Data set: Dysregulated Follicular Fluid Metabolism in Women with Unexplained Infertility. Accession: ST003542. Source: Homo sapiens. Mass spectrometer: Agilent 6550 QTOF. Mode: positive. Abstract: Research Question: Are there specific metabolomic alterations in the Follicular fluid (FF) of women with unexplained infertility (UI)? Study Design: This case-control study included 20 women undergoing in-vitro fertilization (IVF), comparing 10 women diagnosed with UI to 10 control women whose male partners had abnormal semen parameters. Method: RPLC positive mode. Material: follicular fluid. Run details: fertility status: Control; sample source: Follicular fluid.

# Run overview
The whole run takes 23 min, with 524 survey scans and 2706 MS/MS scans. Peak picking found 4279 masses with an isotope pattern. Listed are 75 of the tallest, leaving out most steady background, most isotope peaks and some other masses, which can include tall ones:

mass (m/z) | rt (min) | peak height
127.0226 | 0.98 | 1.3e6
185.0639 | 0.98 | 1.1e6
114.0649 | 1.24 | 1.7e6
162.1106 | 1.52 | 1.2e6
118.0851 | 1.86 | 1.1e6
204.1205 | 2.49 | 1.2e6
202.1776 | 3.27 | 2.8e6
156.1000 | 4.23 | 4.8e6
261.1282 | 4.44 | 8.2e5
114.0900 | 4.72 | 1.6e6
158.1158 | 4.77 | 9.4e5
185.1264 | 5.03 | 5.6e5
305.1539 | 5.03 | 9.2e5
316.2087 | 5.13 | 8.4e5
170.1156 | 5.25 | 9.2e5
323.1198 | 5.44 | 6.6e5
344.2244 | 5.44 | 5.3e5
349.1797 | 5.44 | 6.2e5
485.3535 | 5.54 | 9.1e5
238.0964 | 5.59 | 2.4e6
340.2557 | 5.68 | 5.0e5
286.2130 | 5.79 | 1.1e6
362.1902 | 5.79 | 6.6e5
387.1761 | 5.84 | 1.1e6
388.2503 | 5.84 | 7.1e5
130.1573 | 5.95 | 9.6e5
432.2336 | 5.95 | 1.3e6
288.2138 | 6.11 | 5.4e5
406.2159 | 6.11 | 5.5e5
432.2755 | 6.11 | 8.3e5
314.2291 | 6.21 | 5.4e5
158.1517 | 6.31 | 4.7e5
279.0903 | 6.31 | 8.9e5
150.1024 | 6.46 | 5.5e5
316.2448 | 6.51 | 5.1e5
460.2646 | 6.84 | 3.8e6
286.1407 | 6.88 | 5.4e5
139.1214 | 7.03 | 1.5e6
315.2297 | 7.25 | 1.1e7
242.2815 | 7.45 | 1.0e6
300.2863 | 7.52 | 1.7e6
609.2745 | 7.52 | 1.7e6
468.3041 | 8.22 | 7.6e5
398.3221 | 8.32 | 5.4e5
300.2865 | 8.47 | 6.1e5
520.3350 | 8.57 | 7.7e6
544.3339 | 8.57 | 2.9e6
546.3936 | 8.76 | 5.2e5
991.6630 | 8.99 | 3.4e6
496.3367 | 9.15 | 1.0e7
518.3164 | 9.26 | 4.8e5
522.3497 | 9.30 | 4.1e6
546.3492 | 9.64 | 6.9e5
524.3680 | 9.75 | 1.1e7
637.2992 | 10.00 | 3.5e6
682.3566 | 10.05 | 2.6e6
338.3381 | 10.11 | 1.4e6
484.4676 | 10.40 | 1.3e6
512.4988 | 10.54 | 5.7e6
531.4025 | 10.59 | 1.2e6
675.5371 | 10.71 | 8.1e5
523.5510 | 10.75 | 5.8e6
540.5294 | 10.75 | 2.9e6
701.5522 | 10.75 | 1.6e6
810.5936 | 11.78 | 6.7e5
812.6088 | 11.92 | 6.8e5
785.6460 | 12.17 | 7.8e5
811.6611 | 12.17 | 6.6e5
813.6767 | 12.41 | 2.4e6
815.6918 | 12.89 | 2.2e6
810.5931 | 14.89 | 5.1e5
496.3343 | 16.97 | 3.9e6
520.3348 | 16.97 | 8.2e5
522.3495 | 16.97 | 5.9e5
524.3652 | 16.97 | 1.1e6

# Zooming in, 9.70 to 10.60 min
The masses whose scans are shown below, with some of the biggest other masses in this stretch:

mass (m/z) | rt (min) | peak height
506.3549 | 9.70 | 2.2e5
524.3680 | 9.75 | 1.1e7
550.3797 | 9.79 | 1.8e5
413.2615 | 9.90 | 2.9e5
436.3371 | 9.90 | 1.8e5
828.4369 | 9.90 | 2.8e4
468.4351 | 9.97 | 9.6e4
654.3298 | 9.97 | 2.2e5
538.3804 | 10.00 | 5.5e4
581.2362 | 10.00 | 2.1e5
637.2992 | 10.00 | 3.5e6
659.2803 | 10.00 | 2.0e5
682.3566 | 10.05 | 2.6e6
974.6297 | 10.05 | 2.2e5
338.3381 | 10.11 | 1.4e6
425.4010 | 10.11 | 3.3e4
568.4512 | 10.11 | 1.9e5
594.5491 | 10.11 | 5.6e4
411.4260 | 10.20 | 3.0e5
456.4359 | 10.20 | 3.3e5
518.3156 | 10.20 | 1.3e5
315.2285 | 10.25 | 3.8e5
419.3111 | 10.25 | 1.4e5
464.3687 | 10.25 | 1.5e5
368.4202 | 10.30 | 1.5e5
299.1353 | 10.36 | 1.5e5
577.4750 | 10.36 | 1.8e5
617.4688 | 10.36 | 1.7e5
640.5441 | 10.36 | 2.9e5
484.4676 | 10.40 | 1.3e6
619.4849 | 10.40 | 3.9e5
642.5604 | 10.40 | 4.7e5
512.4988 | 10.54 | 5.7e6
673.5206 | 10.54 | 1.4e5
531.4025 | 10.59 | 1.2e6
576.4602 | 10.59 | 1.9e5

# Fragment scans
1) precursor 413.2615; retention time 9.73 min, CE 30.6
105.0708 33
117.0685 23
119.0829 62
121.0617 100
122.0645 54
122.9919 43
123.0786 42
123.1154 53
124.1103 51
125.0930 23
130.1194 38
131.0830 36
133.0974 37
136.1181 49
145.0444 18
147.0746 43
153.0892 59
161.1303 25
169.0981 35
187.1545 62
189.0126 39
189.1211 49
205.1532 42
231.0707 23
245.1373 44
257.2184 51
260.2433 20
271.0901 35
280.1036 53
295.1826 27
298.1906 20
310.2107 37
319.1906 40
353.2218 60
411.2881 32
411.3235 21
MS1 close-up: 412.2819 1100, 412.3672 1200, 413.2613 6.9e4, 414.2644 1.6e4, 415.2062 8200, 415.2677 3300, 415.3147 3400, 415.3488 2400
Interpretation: Small ions: 161.1303 C12H17+, 147.0746 C5H11N2O3+, 124.1103 C8H14N+, 123.1154 C9H15+, 117.0685 C9H9+.

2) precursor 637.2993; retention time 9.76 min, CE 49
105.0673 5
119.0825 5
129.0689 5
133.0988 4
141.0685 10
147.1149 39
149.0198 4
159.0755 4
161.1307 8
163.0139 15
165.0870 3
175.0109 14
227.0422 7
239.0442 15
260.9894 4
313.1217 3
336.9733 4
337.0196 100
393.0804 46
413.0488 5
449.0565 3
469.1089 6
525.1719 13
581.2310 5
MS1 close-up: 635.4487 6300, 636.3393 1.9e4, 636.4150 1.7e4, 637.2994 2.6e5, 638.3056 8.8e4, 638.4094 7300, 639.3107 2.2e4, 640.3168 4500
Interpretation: Small ions: 161.1307 C12H17+, 147.1149 C11H15+, 141.0685 C11H9+, 129.0689 C10H9+.

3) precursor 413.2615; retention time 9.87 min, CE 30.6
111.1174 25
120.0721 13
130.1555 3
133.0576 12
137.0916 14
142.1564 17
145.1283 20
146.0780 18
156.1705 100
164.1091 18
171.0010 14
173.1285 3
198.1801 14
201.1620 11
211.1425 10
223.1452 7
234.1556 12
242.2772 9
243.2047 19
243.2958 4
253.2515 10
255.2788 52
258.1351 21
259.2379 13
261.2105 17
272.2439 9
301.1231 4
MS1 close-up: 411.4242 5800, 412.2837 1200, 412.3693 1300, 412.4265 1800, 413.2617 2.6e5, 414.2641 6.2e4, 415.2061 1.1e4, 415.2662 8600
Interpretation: Tentative composition C24H38NaO4+. A better scan would help confirm this. Some main peaks are unassigned, so the spectrum may be mixed.

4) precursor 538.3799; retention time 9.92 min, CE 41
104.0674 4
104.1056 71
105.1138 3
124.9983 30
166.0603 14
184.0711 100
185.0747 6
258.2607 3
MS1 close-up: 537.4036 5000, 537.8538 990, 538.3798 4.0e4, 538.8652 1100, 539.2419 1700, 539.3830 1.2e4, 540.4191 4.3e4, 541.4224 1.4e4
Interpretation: Fragments are those of a lysophosphatidylcholine. Mass fits LPC 19:0, C27H56NO7P, as [M+H]+. The spectrum gives chain length, not branching or attachment site.
Peak assignments: 184.0711 = C5H15NO4P+; 166.0603 = C9H10O3+•; 124.9983 = C2H6O4P+; 104.1056 = C5H14NO+

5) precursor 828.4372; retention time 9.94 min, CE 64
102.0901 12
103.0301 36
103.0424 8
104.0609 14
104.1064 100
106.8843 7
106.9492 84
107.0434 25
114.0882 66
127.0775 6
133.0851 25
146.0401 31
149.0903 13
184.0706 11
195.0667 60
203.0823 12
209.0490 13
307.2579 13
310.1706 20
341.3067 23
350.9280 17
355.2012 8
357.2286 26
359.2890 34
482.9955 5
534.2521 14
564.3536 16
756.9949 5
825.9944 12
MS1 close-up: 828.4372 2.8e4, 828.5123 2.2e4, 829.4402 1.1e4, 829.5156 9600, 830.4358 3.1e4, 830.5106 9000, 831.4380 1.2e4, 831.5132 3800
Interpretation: Small ions: 149.0903 C5H13N2O3+, 133.0851 C6H13O3+, 104.1064 C5H14NO+.

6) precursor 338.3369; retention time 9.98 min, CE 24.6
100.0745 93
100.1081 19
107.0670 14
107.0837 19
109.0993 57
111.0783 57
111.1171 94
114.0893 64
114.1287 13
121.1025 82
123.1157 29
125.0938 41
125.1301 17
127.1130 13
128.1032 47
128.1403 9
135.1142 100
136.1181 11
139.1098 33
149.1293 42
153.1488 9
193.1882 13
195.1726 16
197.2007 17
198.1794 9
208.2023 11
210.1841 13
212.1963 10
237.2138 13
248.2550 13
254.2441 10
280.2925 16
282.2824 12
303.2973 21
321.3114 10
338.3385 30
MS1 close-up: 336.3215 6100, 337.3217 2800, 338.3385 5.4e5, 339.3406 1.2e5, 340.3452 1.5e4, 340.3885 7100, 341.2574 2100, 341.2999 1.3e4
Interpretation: Mass differences fit NH3 to 321.3114. Small ions: 123.1157 C9H15+, 107.0837 C8H11+.

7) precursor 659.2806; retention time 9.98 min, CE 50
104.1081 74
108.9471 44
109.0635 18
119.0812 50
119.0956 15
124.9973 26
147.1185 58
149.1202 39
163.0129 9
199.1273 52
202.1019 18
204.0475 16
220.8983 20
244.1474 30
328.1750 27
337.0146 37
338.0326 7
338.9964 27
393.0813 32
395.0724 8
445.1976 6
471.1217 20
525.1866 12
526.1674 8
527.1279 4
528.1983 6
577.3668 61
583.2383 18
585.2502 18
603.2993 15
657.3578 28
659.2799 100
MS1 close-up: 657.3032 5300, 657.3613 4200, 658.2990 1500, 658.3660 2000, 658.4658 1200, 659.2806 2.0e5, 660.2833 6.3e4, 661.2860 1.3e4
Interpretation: Tentative composition C33H50NaO8P2+. Another ion of the same compound would help confirm this.

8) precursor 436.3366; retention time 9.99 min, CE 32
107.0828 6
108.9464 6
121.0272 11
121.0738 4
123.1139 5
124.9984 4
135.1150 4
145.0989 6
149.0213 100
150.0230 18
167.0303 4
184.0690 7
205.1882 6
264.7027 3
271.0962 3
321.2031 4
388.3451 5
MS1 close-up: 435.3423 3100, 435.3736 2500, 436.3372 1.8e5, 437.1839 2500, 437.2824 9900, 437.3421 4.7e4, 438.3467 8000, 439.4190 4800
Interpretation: Tentative composition C26H46NO4+. A better scan would help confirm this.
Peak assignments: 321.2031 = C19H29O4+ (C7H17N lost); 149.0213 = C8H5O3+; 121.0272 = C7H5O2+

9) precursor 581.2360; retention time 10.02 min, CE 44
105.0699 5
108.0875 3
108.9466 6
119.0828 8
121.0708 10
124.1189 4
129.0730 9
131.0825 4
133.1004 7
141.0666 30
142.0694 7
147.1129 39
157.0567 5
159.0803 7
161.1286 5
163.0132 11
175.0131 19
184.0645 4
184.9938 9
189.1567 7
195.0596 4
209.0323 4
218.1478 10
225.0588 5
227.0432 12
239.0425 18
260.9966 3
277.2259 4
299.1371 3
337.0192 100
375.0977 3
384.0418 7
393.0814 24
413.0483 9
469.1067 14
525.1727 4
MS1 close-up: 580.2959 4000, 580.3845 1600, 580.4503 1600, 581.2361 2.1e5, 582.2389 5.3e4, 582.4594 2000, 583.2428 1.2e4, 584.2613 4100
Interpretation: Small ions: 133.1004 C10H13+, 105.0699 C8H9+.

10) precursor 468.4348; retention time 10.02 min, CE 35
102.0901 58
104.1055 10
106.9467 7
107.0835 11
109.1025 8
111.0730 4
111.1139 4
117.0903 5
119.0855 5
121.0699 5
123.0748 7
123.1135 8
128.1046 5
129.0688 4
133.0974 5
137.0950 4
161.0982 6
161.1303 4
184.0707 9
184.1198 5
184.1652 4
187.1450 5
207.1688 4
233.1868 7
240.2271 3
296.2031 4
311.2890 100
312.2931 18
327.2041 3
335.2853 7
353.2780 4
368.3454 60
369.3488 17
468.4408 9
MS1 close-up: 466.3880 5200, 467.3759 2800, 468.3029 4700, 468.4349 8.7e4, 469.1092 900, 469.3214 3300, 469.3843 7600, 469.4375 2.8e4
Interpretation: Tentative composition C29H58NO3+. A better scan would help confirm this.

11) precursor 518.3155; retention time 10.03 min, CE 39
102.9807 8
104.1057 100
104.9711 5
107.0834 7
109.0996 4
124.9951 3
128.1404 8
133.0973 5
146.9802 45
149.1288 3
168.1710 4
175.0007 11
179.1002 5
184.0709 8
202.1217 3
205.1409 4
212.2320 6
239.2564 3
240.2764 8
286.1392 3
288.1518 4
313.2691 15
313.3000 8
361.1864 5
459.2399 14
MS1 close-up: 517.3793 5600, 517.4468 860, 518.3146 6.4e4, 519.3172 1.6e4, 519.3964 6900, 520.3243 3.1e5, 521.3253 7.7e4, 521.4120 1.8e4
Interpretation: Probably LPC 16:0, C24H50NO7P, as [M+Na]+.
Peak assignments: 146.9802 = C2H5NaO4P+; 104.9711 = H3NaO3P+; 104.1057 = C5H14NO+

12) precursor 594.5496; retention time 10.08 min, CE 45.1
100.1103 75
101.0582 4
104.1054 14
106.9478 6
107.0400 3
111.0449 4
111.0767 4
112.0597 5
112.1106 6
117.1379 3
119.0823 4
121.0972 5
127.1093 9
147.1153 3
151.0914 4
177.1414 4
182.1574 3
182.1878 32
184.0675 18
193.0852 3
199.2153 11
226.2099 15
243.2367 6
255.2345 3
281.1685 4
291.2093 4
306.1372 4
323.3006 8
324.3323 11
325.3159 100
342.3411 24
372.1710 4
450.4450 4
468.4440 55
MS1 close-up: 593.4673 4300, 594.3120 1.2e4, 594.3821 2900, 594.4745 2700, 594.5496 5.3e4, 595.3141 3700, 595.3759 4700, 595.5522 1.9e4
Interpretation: Small ions: 112.1106 C7H14N+, 104.1054 C5H14NO+, 100.1103 C6H14N+.

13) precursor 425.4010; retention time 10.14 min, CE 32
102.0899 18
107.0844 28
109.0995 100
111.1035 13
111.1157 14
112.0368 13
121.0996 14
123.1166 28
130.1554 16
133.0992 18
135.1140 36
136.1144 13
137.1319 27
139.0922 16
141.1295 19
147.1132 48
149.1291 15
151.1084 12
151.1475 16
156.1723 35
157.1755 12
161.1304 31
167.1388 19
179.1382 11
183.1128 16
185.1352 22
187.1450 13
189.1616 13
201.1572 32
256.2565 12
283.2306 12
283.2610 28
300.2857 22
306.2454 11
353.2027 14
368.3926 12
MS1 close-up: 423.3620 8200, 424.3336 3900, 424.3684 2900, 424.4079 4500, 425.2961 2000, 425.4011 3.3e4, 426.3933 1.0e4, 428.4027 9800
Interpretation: Small ions: 161.1304 C12H17+, 151.1475 C11H19+, 137.1319 C10H17+, 133.0992 C10H13+, 123.1166 C9H15+, 121.0996 C9H13+, 111.1157 C8H15+, 109.0995 C8H13+, 107.0844 C8H11+.

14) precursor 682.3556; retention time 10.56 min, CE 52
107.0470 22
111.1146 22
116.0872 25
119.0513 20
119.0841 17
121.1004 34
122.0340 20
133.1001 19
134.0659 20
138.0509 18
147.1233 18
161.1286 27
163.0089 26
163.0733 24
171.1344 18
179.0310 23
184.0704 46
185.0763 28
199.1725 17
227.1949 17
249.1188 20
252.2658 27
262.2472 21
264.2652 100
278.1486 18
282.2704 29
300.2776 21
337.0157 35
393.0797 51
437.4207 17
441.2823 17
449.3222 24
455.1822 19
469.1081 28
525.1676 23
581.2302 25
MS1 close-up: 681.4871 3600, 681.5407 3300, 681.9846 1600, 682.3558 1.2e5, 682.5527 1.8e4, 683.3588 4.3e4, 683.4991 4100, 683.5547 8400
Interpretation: Small ions: 147.1233 C5H15N4O+, 133.1001 C10H13+, 121.1004 C9H13+, 119.0841 C9H11+.

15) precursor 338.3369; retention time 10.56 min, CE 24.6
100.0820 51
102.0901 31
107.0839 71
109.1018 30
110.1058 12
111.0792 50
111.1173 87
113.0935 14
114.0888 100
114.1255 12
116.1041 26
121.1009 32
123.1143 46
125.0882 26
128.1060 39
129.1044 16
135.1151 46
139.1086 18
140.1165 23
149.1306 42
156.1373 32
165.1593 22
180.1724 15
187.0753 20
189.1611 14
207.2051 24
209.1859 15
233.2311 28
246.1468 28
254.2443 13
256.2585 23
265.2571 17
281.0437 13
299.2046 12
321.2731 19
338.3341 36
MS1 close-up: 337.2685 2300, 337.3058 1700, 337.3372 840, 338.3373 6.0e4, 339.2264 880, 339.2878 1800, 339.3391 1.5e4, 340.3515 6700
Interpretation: Small ions: 135.1151 C10H15+, 121.1009 C9H13+, 107.0839 C8H11+.

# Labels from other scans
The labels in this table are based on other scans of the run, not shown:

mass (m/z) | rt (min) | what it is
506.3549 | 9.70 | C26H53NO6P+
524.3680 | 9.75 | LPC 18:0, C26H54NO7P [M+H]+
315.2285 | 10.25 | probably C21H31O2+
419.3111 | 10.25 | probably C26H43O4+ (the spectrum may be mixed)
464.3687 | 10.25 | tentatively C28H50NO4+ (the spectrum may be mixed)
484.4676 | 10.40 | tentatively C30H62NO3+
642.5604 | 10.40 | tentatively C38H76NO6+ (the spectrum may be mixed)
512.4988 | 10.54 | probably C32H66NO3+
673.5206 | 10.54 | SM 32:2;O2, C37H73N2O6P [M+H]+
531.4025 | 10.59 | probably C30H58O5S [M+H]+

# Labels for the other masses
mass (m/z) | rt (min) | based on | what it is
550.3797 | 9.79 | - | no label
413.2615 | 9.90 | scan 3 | tentatively C24H38NaO4+ (the spectrum may be mixed)
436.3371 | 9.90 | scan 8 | tentatively C26H46NO4+
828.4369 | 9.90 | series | probably a PEG-type polymer or detergent, in a series with steps of C2H4O
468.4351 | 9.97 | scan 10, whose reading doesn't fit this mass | no label
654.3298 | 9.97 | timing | probably [M+NH4]+ of the molecule that gives 659.2803 (tentatively C33H50O8P2)
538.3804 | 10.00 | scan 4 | LPC 19:0, C27H56NO7P [M+H]+
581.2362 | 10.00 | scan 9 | no label
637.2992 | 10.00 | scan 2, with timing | probably [M+H]+ of the molecule that gives 659.2803 (tentatively C33H50O8P2)
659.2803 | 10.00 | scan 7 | tentatively C33H50NaO8P2+, which with 637.2992 and 654.3298 fits [M+Na]+ of C33H50O8P2
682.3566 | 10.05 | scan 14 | no label
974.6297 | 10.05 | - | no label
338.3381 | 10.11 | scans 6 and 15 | no label
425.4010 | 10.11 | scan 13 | no label
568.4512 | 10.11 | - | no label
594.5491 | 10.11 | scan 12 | no label
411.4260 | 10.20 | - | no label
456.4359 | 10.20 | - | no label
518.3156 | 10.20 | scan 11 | likely LPC 16:0, C24H50NO7P [M+Na]+
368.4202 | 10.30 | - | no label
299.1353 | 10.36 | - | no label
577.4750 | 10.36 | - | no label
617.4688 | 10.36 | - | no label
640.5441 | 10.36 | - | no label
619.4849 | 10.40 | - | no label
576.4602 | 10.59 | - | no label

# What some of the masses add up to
- At 10.00 min, 3 masses probably come from one molecule, C33H50O8P2: 659.2803 [M+Na]+, 637.2992 [M+H]+ and 654.3298 [M+NH4]+.